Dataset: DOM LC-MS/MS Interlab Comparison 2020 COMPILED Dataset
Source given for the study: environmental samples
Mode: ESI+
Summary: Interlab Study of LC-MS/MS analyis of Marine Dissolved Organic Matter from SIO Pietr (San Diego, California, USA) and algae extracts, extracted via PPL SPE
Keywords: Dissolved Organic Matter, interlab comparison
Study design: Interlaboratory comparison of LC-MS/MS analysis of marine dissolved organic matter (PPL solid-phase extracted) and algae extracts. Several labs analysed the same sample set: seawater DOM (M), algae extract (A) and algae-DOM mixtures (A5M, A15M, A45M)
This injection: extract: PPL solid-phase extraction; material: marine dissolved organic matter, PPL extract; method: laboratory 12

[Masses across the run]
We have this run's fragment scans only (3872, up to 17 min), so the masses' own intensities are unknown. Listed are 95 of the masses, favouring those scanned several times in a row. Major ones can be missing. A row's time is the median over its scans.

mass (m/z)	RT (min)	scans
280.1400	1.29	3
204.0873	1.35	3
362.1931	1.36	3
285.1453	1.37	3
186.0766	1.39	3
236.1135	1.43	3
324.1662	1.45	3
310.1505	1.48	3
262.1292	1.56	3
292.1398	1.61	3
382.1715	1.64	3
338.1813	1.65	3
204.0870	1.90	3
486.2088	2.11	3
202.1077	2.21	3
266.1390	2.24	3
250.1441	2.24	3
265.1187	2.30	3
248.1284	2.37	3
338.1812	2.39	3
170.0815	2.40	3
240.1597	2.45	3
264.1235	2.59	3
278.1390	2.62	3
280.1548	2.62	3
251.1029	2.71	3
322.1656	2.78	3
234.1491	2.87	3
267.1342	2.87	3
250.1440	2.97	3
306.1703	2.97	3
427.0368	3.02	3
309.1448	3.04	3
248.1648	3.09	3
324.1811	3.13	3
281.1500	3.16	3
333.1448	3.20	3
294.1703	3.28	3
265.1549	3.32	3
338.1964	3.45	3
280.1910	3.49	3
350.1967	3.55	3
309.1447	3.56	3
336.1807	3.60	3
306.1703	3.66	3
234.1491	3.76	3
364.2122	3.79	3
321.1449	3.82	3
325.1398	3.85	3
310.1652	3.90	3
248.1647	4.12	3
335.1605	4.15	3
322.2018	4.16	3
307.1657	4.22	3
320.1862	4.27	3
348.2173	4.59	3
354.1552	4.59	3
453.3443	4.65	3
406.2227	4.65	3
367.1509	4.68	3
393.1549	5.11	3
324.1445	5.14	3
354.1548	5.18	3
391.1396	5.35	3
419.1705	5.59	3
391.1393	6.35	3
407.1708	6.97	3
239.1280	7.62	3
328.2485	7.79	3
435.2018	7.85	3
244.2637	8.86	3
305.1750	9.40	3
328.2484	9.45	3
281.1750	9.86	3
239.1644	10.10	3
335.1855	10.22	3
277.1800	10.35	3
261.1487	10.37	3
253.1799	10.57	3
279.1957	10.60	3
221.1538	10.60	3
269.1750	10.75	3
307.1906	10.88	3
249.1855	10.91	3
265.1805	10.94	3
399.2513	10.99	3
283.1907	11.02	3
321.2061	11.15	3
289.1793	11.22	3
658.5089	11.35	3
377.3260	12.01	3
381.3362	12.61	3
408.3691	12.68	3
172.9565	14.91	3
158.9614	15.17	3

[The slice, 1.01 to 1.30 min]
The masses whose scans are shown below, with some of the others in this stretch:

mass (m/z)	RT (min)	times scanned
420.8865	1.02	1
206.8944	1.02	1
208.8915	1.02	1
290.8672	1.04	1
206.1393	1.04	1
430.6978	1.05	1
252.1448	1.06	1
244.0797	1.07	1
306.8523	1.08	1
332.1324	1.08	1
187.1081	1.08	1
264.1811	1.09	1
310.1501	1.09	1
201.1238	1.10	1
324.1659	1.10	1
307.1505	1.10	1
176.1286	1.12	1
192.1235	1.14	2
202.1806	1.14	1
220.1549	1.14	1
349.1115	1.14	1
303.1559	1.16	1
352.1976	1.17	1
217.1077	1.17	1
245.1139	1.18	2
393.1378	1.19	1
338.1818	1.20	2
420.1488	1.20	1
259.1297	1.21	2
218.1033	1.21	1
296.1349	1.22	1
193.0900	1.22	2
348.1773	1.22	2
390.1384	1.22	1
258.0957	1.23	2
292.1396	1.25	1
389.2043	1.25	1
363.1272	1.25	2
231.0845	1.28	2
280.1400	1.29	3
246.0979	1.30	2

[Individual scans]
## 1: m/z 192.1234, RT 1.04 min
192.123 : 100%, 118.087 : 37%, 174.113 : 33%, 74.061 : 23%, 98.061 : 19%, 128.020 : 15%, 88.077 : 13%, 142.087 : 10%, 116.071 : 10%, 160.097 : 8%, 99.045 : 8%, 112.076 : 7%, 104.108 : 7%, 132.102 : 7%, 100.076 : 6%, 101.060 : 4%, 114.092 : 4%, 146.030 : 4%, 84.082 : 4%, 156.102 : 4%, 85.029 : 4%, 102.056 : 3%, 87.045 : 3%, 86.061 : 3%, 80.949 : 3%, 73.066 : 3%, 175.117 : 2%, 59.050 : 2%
Composition C8H18NO4+; not identified further.
Peak formulas, by exact mass:
- 59.050 C3H7O+
- 73.066 C4H9O+
- 74.061 C3H8NO+
- 84.082 C5H10N+
- 85.029 C4H5O2+
- 86.061 C4H8NO+
- 87.045 C4H7O2+
- 88.077 C4H10NO+
- 98.061 C5H8NO+
- 99.045 C5H7O2+
- 100.076 C5H10NO+ loss of C3H8O3
- 101.060 C5H9O2+ loss of C3H9NO2
- 102.056 C4H8NO2+ loss of C4H10O2
- 104.108 C5H14NO+ loss of C3H4O3
- 112.076 C6H10NO+
- 114.092 C6H12NO+ loss of C2H6O3
- 116.071 C5H10NO2+ loss of C3H8O2
- 118.087 C5H12NO2+ loss of C3H6O2
- 132.102 C6H14NO2+ loss of C2H4O2
- 142.087 C7H12NO2+
- 156.102 C8H14NO2+ loss of 2 H2O
- 160.097 C7H14NO3+ loss of CH4O
- 174.113 C8H16NO3+ loss of H2O
- 192.123 precursor

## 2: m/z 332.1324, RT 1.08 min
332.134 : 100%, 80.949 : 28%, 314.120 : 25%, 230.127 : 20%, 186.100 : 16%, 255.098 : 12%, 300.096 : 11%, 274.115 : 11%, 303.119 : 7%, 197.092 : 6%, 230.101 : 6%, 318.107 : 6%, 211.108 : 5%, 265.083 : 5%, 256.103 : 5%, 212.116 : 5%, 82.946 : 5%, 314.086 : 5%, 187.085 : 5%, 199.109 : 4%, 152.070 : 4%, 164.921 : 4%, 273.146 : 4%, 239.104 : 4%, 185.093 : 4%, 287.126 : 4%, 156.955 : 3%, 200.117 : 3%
Composition C12H23NNaO8+; not identified further. Another ion of the same compound would help confirm this.

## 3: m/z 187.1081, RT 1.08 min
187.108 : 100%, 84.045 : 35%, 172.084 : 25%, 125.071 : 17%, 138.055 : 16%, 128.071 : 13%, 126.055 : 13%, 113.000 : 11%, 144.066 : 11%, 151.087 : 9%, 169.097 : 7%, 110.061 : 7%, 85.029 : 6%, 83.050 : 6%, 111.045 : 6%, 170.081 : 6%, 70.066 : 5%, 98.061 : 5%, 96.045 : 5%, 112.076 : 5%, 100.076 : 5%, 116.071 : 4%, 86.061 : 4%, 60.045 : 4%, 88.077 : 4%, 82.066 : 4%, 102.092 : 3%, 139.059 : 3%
Composition C8H15N2O3+; not identified further.
Peak formulas, by exact mass:
- 60.045 C2H6NO+
- 70.066 C4H8N+
- 82.066 C5H8N+
- 83.050 C5H7O+
- 84.045 C4H6NO+
- 85.029 C4H5O2+
- 86.061 C4H8NO+
- 88.077 C4H10NO+ loss of C4H5NO2
- 96.045 C5H6NO+ loss of C3H9NO2
- 98.061 C5H8NO+ loss of C3H7NO2
- 100.076 C5H10NO+ loss of C3H5NO2
- 102.092 C5H12NO+ loss of C3H3NO2
- 110.061 C6H8NO+ loss of C2H7NO2
- 111.045 C6H7O2+ loss of C2H8N2O
- 112.076 C6H10NO+ loss of C2H5NO2
- 116.071 C5H10NO2+ loss of C3H5NO
- 125.071 C6H9N2O+ loss of C2H6O2
- 126.055 C6H8NO2+ loss of C2H7NO
- 128.071 C6H10NO2+ loss of C2H5NO
- 138.055 C7H8NO2+
- 144.066 C6H10NO3+ loss of C2H5N
- 151.087 C8H11N2O+ loss of 2 H2O
- 169.097 C8H13N2O2+ loss of H2O
- 170.081 C8H12NO3+ loss of NH3
- 187.108 precursor

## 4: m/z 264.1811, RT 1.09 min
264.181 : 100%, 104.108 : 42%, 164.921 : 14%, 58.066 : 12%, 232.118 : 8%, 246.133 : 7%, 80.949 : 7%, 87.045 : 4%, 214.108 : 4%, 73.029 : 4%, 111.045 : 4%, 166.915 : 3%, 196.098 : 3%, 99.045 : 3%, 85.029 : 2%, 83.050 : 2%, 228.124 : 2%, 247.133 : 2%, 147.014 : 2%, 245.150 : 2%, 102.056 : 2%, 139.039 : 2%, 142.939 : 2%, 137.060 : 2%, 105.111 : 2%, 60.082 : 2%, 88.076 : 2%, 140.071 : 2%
Ion formula probably C12H26NO5+.
Peak formulas, by exact mass:
- 58.066 C3H8N+
- 60.082 C3H10N+
- 73.029 C3H5O2+
- 83.050 C5H7O+
- 85.029 C4H5O2+
- 87.045 C4H7O2+
- 88.076 C4H10NO+
- 99.045 C5H7O2+
- 102.056 C4H8NO2+
- 104.108 C5H14NO+
- 111.045 C6H7O2+
- 137.060 C8H9O2+
- 139.039 C7H7O3+
- 140.071 C7H10NO2+
- 264.181 precursor

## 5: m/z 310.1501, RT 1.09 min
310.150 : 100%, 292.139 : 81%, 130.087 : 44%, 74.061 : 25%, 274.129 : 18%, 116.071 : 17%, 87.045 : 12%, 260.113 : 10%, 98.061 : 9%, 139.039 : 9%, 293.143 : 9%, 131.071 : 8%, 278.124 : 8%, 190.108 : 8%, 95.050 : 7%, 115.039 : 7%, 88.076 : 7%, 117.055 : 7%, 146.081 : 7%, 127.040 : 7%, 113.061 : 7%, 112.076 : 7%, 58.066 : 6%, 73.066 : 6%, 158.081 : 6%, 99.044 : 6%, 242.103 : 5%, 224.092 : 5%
C12H24NO8+; most likely C12H23NO8 as [M+H]+. No structure assigned.
Peak formulas, by exact mass:
- 58.066 C3H8N+
- 73.066 C4H9O+
- 74.061 C3H8NO+
- 87.045 C4H7O2+
- 88.076 C4H10NO+
- 95.050 C6H7O+
- 98.061 C5H8NO+
- 99.044 C5H7O2+
- 112.076 C6H10NO+
- 113.061 C6H9O2+
- 115.039 C5H7O3+
- 116.071 C5H10NO2+
- 117.055 C5H9O3+
- 127.040 C6H7O3+
- 130.087 C6H12NO2+
- 131.071 C6H11O3+
- 139.039 C7H7O3+
- 146.081 C6H12NO3+
- 158.081 C7H12NO3+
- 190.108 C8H16NO4+
- 224.092 C11H14NO4+
- 242.103 C11H16NO5+
- 260.113 C11H18NO6+
- 274.129 C12H20NO6+ loss of 2 H2O
- 278.124 C11H20NO7+ loss of CH4O
- 292.139 C12H22NO7+ loss of H2O
- 310.150 precursor

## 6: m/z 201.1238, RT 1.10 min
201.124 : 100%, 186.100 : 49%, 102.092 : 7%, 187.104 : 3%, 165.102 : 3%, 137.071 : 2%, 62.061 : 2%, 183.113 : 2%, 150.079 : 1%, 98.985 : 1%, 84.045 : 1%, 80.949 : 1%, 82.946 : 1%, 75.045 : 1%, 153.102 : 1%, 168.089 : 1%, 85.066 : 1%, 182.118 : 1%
Composition C9H17N2O3+; not identified further.
Peak formulas, by exact mass:
- 62.061 C2H8NO+
- 102.092 C5H12NO+ loss of C4H5NO2
- 137.071 C7H9N2O+
- 165.102 C9H13N2O+ loss of 2 H2O
- 183.113 C9H15N2O2+ loss of H2O
- 201.124 precursor

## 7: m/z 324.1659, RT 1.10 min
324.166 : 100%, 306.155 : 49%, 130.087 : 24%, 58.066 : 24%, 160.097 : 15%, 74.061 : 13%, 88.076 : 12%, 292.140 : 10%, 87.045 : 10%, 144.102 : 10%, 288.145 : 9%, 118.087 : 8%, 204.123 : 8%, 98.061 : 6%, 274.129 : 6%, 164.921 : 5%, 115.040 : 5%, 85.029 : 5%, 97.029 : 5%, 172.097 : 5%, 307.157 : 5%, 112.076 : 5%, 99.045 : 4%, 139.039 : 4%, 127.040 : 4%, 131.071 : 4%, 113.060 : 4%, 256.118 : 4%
C13H26NO8+; most likely C13H25NO8 as [M+H]+. No structure assigned.
Peak formulas, by exact mass:
- 58.066 C3H8N+
- 74.061 C3H8NO+
- 85.029 C4H5O2+
- 87.045 C4H7O2+
- 88.076 C4H10NO+
- 97.029 C5H5O2+
- 98.061 C5H8NO+
- 99.045 C5H7O2+
- 112.076 C6H10NO+
- 113.060 C6H9O2+
- 115.040 C5H7O3+
- 118.087 C5H12NO2+
- 127.040 C6H7O3+
- 130.087 C6H12NO2+
- 131.071 C6H11O3+
- 139.039 C7H7O3+
- 144.102 C7H14NO2+
- 160.097 C7H14NO3+
- 172.097 C8H14NO3+
- 204.123 C9H18NO4+
- 256.118 C12H18NO5+
- 274.129 C12H20NO6+
- 288.145 C13H22NO6+ loss of 2 H2O
- 292.140 C12H22NO7+ loss of CH4O
- 306.155 C13H24NO7+ loss of H2O
- 324.166 precursor

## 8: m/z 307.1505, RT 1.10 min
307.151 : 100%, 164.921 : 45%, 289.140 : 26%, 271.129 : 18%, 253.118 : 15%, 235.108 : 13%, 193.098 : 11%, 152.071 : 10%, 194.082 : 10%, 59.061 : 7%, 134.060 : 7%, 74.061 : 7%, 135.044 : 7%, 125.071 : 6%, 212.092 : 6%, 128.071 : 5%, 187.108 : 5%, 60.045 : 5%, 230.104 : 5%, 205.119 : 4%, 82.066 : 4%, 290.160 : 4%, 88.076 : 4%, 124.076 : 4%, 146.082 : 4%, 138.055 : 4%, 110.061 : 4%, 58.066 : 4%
C12H23N2O7+; most likely C12H22N2O7 as [M+H]+. No structure assigned.
Peak formulas, by exact mass:
- 58.066 C3H8N+
- 59.061 C2H7N2+
- 60.045 C2H6NO+
- 74.061 C3H8NO+
- 82.066 C5H8N+
- 88.076 C4H10NO+
- 110.061 C6H8NO+
- 124.076 C7H10NO+
- 125.071 C6H9N2O+
- 128.071 C6H10NO2+
- 134.060 C8H8NO+
- 135.044 C8H7O2+
- 138.055 C7H8NO2+
- 146.082 C6H12NO3+
- 152.071 C8H10NO2+
- 187.108 C8H15N2O3+
- 193.098 C10H13N2O2+
- 194.082 C10H12NO3+
- 205.119 C8H17N2O4+
- 212.092 C10H14NO4+
- 230.104 C10H16NO5+ loss of C2H7NO2
- 235.108 C12H15N2O3+
- 253.118 C12H17N2O4+ loss of 3 H2O
- 271.129 C12H19N2O5+ loss of 2 H2O
- 289.140 C12H21N2O6+ loss of H2O
- 307.151 precursor

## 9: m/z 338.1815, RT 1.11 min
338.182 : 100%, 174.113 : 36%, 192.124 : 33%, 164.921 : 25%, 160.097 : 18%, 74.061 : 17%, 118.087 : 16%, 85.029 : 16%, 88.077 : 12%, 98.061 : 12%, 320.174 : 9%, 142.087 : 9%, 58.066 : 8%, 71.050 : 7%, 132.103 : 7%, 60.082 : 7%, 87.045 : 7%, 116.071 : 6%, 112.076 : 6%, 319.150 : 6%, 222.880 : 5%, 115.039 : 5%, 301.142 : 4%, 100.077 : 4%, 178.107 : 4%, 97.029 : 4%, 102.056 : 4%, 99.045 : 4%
Composition C14H28NO8+; not identified further.
Peak formulas, by exact mass:
- 58.066 C3H8N+
- 60.082 C3H10N+
- 71.050 C4H7O+
- 74.061 C3H8NO+
- 85.029 C4H5O2+
- 87.045 C4H7O2+
- 88.077 C4H10NO+
- 97.029 C5H5O2+
- 98.061 C5H8NO+
- 99.045 C5H7O2+
- 100.077 C5H10NO+
- 102.056 C4H8NO2+
- 112.076 C6H10NO+
- 115.039 C5H7O3+
- 116.071 C5H10NO2+
- 118.087 C5H12NO2+
- 132.103 C6H14NO2+
- 142.087 C7H12NO2+
- 160.097 C7H14NO3+
- 174.113 C8H16NO3+
- 192.124 C8H18NO4+
- 338.182 precursor

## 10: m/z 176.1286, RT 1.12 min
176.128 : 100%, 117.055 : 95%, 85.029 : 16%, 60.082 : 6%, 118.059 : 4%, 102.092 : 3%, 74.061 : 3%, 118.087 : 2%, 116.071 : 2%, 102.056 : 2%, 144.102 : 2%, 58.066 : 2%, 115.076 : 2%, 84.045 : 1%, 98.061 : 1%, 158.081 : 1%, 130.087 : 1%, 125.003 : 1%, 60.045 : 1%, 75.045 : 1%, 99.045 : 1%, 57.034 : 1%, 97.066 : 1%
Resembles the [M]+ spectrum of Carnitine (C[N+](C)(C)CC(O)CC(=O)O, m/z 162.1125); the precursor differs by +CH2. Ion formula C8H18NO3+. The scaffold is a hypothesis.
Peak formulas, by exact mass:
- 57.034 C3H5O+
- 58.066 C3H8N+
- 60.045 C2H6NO+
- 60.082 C3H10N+
- 74.061 C3H8NO+
- 84.045 C4H6NO+
- 85.029 C4H5O2+
- 98.061 C5H8NO+
- 99.045 C5H7O2+
- 102.056 C4H8NO2+ loss of C4H10O
- 102.092 C5H12NO+ loss of C3H6O2
- 116.071 C5H10NO2+ loss of C3H8O
- 117.055 C5H9O3+ loss of C3H9N
- 176.128 precursor

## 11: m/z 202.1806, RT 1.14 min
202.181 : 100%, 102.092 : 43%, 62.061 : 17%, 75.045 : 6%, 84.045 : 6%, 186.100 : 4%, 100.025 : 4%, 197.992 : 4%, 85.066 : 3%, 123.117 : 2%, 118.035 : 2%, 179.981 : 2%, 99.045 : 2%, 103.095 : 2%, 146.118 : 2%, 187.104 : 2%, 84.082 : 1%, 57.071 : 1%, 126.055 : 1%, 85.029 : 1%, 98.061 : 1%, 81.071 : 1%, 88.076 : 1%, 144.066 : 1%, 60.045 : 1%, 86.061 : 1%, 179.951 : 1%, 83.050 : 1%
Tentative: 4-Hydroxy-1-(2-hydroxyethyl)-2,2,6,6-tetramethylpiperidine (C11H23NO2, [M+H]+), CC1(C)CC(O)CC(C)(C)N1CCO, or a close isomer.
Peak formulas, by exact mass:
- 57.071 C4H9+
- 60.045 C2H6NO+
- 62.061 C2H8NO+
- 81.071 C6H9+
- 84.082 C5H10N+
- 85.066 C5H9O+
- 88.076 C4H10NO+
- 102.092 C5H12NO+
- 123.117 C9H15+
- 146.118 C7H16NO2+ loss of C4H8
- 202.181 precursor

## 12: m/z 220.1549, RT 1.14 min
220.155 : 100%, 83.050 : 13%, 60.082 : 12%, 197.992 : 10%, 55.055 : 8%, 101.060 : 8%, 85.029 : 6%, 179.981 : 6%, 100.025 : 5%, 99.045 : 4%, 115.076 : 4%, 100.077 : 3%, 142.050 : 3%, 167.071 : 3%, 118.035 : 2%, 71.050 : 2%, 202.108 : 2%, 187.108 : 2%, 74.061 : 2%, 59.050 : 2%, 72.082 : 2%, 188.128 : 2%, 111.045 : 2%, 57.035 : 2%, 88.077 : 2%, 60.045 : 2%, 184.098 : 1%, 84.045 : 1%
Ion formula probably C10H22NO4+.
Peak formulas, by exact mass:
- 55.055 C4H7+
- 57.035 C3H5O+
- 59.050 C3H7O+
- 60.045 C2H6NO+
- 60.082 C3H10N+
- 71.050 C4H7O+
- 72.082 C4H10N+
- 74.061 C3H8NO+
- 83.050 C5H7O+
- 84.045 C4H6NO+
- 85.029 C4H5O2+
- 88.077 C4H10NO+
- 99.045 C5H7O2+
- 100.077 C5H10NO+
- 101.060 C5H9O2+
- 111.045 C6H7O2+
- 115.076 C6H11O2+
- 188.128 C9H18NO3+ loss of CH4O
- 220.155 precursor

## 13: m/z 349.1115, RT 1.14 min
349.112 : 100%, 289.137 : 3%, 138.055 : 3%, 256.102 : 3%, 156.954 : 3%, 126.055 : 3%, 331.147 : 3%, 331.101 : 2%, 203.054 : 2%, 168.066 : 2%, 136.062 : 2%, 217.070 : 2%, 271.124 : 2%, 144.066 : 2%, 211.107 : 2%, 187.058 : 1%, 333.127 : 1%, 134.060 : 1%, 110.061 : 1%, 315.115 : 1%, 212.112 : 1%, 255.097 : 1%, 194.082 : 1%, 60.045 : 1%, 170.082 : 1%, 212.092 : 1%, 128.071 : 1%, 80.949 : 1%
Losses from the precursor: H2O to 331.101, C5H8O4 to 217.070, C6H10O4 to 203.054, C6H10O5 to 187.058. By mass alone: 144.066 C6H10NO3+, 110.061 C6H8NO+, 60.045 C2H6NO+. Formula: undetermined. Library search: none.

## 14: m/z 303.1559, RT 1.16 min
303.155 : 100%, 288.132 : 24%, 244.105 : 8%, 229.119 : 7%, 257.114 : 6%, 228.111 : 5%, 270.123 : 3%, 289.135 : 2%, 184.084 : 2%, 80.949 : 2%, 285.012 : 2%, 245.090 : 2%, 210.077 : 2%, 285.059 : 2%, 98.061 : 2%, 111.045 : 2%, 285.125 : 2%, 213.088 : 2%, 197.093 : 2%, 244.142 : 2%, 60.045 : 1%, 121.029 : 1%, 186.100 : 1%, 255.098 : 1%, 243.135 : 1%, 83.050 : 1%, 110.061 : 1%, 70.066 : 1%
C13H23N2O6+; most likely C13H22N2O6 as [M+H]+. No structure assigned.
Peak formulas, by exact mass:
- 60.045 C2H6NO+
- 70.066 C4H8N+
- 83.050 C5H7O+
- 98.061 C5H8NO+
- 110.061 C6H8NO+
- 111.045 C6H7O2+
- 121.029 C7H5O2+
- 197.093 C9H13N2O3+
- 210.077 C10H12NO4+
- 213.088 C9H13N2O4+ loss of C4H10O2
- 228.111 C10H16N2O4+•
- 229.119 C10H17N2O4+ loss of C3H6O2
- 243.135 C11H19N2O4+ loss of C2H4O2
- 244.105 C10H16N2O5+•
- 255.098 C11H15N2O5+
- 257.114 C11H17N2O5+ loss of C2H6O
- 270.123 C12H18N2O5+•
- 288.132 C12H20N2O6+•
- 303.155 precursor

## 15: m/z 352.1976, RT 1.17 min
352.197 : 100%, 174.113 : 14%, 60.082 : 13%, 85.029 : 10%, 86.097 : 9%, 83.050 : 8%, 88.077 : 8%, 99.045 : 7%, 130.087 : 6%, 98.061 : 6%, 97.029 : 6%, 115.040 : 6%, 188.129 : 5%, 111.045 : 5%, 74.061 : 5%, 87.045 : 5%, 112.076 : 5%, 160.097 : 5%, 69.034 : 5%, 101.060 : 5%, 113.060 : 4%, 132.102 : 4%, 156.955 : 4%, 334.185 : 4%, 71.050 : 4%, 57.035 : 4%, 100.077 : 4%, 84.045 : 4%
Composition C15H30NO8+; not identified further.
Peak formulas, by exact mass:
- 57.035 C3H5O+
- 60.082 C3H10N+
- 69.034 C4H5O+
- 71.050 C4H7O+
- 74.061 C3H8NO+
- 83.050 C5H7O+
- 84.045 C4H6NO+
- 85.029 C4H5O2+
- 86.097 C5H12N+
- 87.045 C4H7O2+
- 88.077 C4H10NO+
- 97.029 C5H5O2+
- 98.061 C5H8NO+
- 99.045 C5H7O2+
- 100.077 C5H10NO+
- 101.060 C5H9O2+
- 111.045 C6H7O2+
- 112.076 C6H10NO+
- 113.060 C6H9O2+
- 115.040 C5H7O3+
- 130.087 C6H12NO2+
- 132.102 C6H14NO2+
- 160.097 C7H14NO3+
- 174.113 C8H16NO3+
- 188.129 C9H18NO3+
- 334.185 C15H28NO7+ loss of H2O
- 352.197 precursor

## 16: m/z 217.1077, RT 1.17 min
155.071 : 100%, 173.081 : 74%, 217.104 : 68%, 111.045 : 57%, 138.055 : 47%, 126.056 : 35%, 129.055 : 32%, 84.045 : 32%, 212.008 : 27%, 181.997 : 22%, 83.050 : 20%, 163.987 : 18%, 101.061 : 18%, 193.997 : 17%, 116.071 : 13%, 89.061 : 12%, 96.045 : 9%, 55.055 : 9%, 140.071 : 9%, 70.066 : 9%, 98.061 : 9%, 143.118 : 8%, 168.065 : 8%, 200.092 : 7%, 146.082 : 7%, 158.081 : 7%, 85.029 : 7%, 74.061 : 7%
Ion formula probably C10H17O5+.
Peak formulas, by exact mass:
- 55.055 C4H7+
- 83.050 C5H7O+
- 85.029 C4H5O2+
- 89.061 C4H9O2+
- 101.061 C5H9O2+
- 111.045 C6H7O2+
- 129.055 C6H9O3+ loss of C4H8O2
- 155.071 C8H11O3+ loss of C2H6O2
- 173.081 C8H13O4+ loss of C2H4O

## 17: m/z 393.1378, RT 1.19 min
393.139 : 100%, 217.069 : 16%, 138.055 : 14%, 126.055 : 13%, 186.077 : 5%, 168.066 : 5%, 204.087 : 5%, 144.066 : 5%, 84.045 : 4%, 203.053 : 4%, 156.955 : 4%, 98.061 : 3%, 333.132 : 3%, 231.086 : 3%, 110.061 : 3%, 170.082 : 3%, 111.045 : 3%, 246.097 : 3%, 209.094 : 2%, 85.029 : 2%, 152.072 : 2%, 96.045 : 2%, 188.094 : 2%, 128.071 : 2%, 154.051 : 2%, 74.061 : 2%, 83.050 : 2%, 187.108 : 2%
Losses from the precursor: C6H10O5 to 231.086. By mass alone: 170.082 C8H12NO3+, 154.051 C7H8NO3+, 152.072 C8H10NO2+, 144.066 C6H10NO3+, 128.071 C6H10NO2+, 111.045 C6H7O2+, 110.061 C6H8NO+, 98.061 C5H8NO+, 96.045 C5H6NO+, 85.029 C4H5O2+, 84.045 C4H6NO+, 83.050 C5H7O+, 74.061 C3H8NO+. Commonly read as 84.045 (glutamate or glutamine fragment), though other structures fit. Formula: undetermined. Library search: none.

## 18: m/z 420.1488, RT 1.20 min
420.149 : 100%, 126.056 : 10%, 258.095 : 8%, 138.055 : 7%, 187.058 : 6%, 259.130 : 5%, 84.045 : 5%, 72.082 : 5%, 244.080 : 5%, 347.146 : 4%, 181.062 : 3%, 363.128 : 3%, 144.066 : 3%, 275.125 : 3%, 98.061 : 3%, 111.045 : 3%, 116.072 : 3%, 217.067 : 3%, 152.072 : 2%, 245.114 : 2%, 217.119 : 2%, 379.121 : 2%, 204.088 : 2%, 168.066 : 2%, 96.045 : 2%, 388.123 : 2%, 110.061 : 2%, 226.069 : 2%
C15H27NNaO11+; most likely C15H27NO11 as [M+Na]+. No structure assigned. Class: Organooxygen compounds.
Peak formulas, by exact mass:
- 72.082 C4H10N+
- 84.045 C4H6NO+
- 96.045 C5H6NO+
- 98.061 C5H8NO+
- 110.061 C6H8NO+
- 111.045 C6H7O2+
- 116.072 C5H10NO2+
- 126.056 C6H8NO2+
- 138.055 C7H8NO2+
- 144.066 C6H10NO3+
- 152.072 C8H10NO2+
- 168.066 C8H10NO3+
- 187.058 C6H12NaO5+
- 204.088 C8H14NO5+
- 226.069 C8H13NNaO5+
- 244.080 C8H15NNaO6+
- 258.095 C9H17NNaO6+
- 379.121 C13H24NaO11+ loss of C2H3N
- 388.123 C14H23NNaO10+ loss of CH4O
- 420.149 precursor

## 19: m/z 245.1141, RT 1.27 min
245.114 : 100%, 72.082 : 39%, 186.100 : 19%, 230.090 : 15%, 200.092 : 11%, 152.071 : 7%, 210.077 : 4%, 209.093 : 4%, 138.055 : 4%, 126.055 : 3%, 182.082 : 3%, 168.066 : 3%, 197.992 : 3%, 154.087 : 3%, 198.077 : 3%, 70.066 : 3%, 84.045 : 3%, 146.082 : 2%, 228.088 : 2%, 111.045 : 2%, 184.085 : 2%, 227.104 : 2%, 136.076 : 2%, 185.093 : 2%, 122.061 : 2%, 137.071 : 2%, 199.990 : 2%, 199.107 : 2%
C10H17N2O5+; most likely C10H16N2O5 as [M+H]+. No structure assigned.
Possible structures for C10H16N2O5 [M+H]+ (probability):
- Palythine, COC1=C(N)CC(O)(CO)CC1=NCC(=O)O: 0.27
- not listed: 0.73
Peak formulas, by exact mass:
- 70.066 C4H8N+
- 72.082 C4H10N+
- 84.045 C4H6NO+
- 111.045 C6H7O2+
- 122.061 C7H8NO+
- 126.055 C6H8NO2+
- 136.076 C8H10NO+
- 137.071 C7H9N2O+
- 138.055 C7H8NO2+
- 146.082 C6H12NO3+ loss of C4H5NO2
- 152.071 C8H10NO2+ loss of C2H7NO3
- 154.087 C8H12NO2+ loss of C2H5NO3
- 168.066 C8H10NO3+ loss of C2H7NO2
- 182.082 C9H12NO3+ loss of CH5NO2
- 185.093 C8H13N2O3+ loss of C2H4O2
- 198.077 C9H12NO4+ loss of CH5NO
- 199.107 C9H15N2O3+ loss of CH2O2
- 200.092 C9H14NO4+ loss of CH3NO
- 209.093 C10H13N2O3+ loss of 2 H2O
- 210.077 C10H12NO4+ loss of H2O + NH3
- 227.104 C10H15N2O4+ loss of H2O
- 228.088 C10H14NO5+ loss of NH3
- 230.090 C9H14N2O5+•
- 245.114 precursor

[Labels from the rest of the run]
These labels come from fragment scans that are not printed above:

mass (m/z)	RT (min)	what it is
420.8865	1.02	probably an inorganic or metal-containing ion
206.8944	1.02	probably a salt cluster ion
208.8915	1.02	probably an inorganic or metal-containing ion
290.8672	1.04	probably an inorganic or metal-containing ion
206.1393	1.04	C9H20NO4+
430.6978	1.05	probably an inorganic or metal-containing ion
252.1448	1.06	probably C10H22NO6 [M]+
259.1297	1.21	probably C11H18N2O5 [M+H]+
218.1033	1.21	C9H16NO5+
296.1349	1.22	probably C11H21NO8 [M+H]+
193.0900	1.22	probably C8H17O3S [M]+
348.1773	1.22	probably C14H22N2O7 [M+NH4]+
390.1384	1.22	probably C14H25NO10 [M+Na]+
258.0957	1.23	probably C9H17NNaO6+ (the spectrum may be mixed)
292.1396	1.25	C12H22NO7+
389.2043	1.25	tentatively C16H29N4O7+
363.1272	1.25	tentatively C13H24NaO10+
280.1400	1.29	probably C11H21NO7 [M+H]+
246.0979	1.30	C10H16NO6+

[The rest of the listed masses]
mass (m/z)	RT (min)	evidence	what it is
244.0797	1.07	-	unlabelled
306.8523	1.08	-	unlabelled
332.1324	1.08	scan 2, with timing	probably [M+Na]+ of the molecule that gives 310.1501 (C12H23NO8)
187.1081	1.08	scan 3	C8H15N2O3+
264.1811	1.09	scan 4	tentatively C12H26NO5+
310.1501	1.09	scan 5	probably C12H23NO8 [M+H]+
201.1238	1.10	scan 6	C9H17N2O3+
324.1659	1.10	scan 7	probably C13H25NO8 [M+H]+
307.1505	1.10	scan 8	probably C12H22N2O7 [M+H]+
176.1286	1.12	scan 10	C8H18NO3+
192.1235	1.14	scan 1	C8H18NO4+
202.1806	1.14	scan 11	tentatively 4-Hydroxy-1-(2-hydroxyethyl)-2,2,6,6-tetramethylpiperidine or an isomer, C11H23NO2 [M+H]+, usually a lab contaminant
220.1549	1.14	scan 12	tentatively C10H22NO4+
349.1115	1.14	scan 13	unlabelled
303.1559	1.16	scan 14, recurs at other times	probably C13H22N2O6 [M+H]+ (perhaps background, or a peak's tail)
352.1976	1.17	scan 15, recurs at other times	C15H30NO8+ (perhaps background, or a peak's tail)
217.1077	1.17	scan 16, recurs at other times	tentatively C10H17O5+ (perhaps background, or a peak's tail)
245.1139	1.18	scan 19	probably C10H16N2O5 [M+H]+
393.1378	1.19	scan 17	unlabelled
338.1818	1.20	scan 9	C14H28NO8+
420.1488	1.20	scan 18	probably C15H27NO11 [M+Na]+
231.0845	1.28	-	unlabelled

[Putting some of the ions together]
- At 1.09 min, 2 masses probably come from one molecule, C12H23NO8: 310.1501 [M+H]+ and 332.1324 [M+Na]+.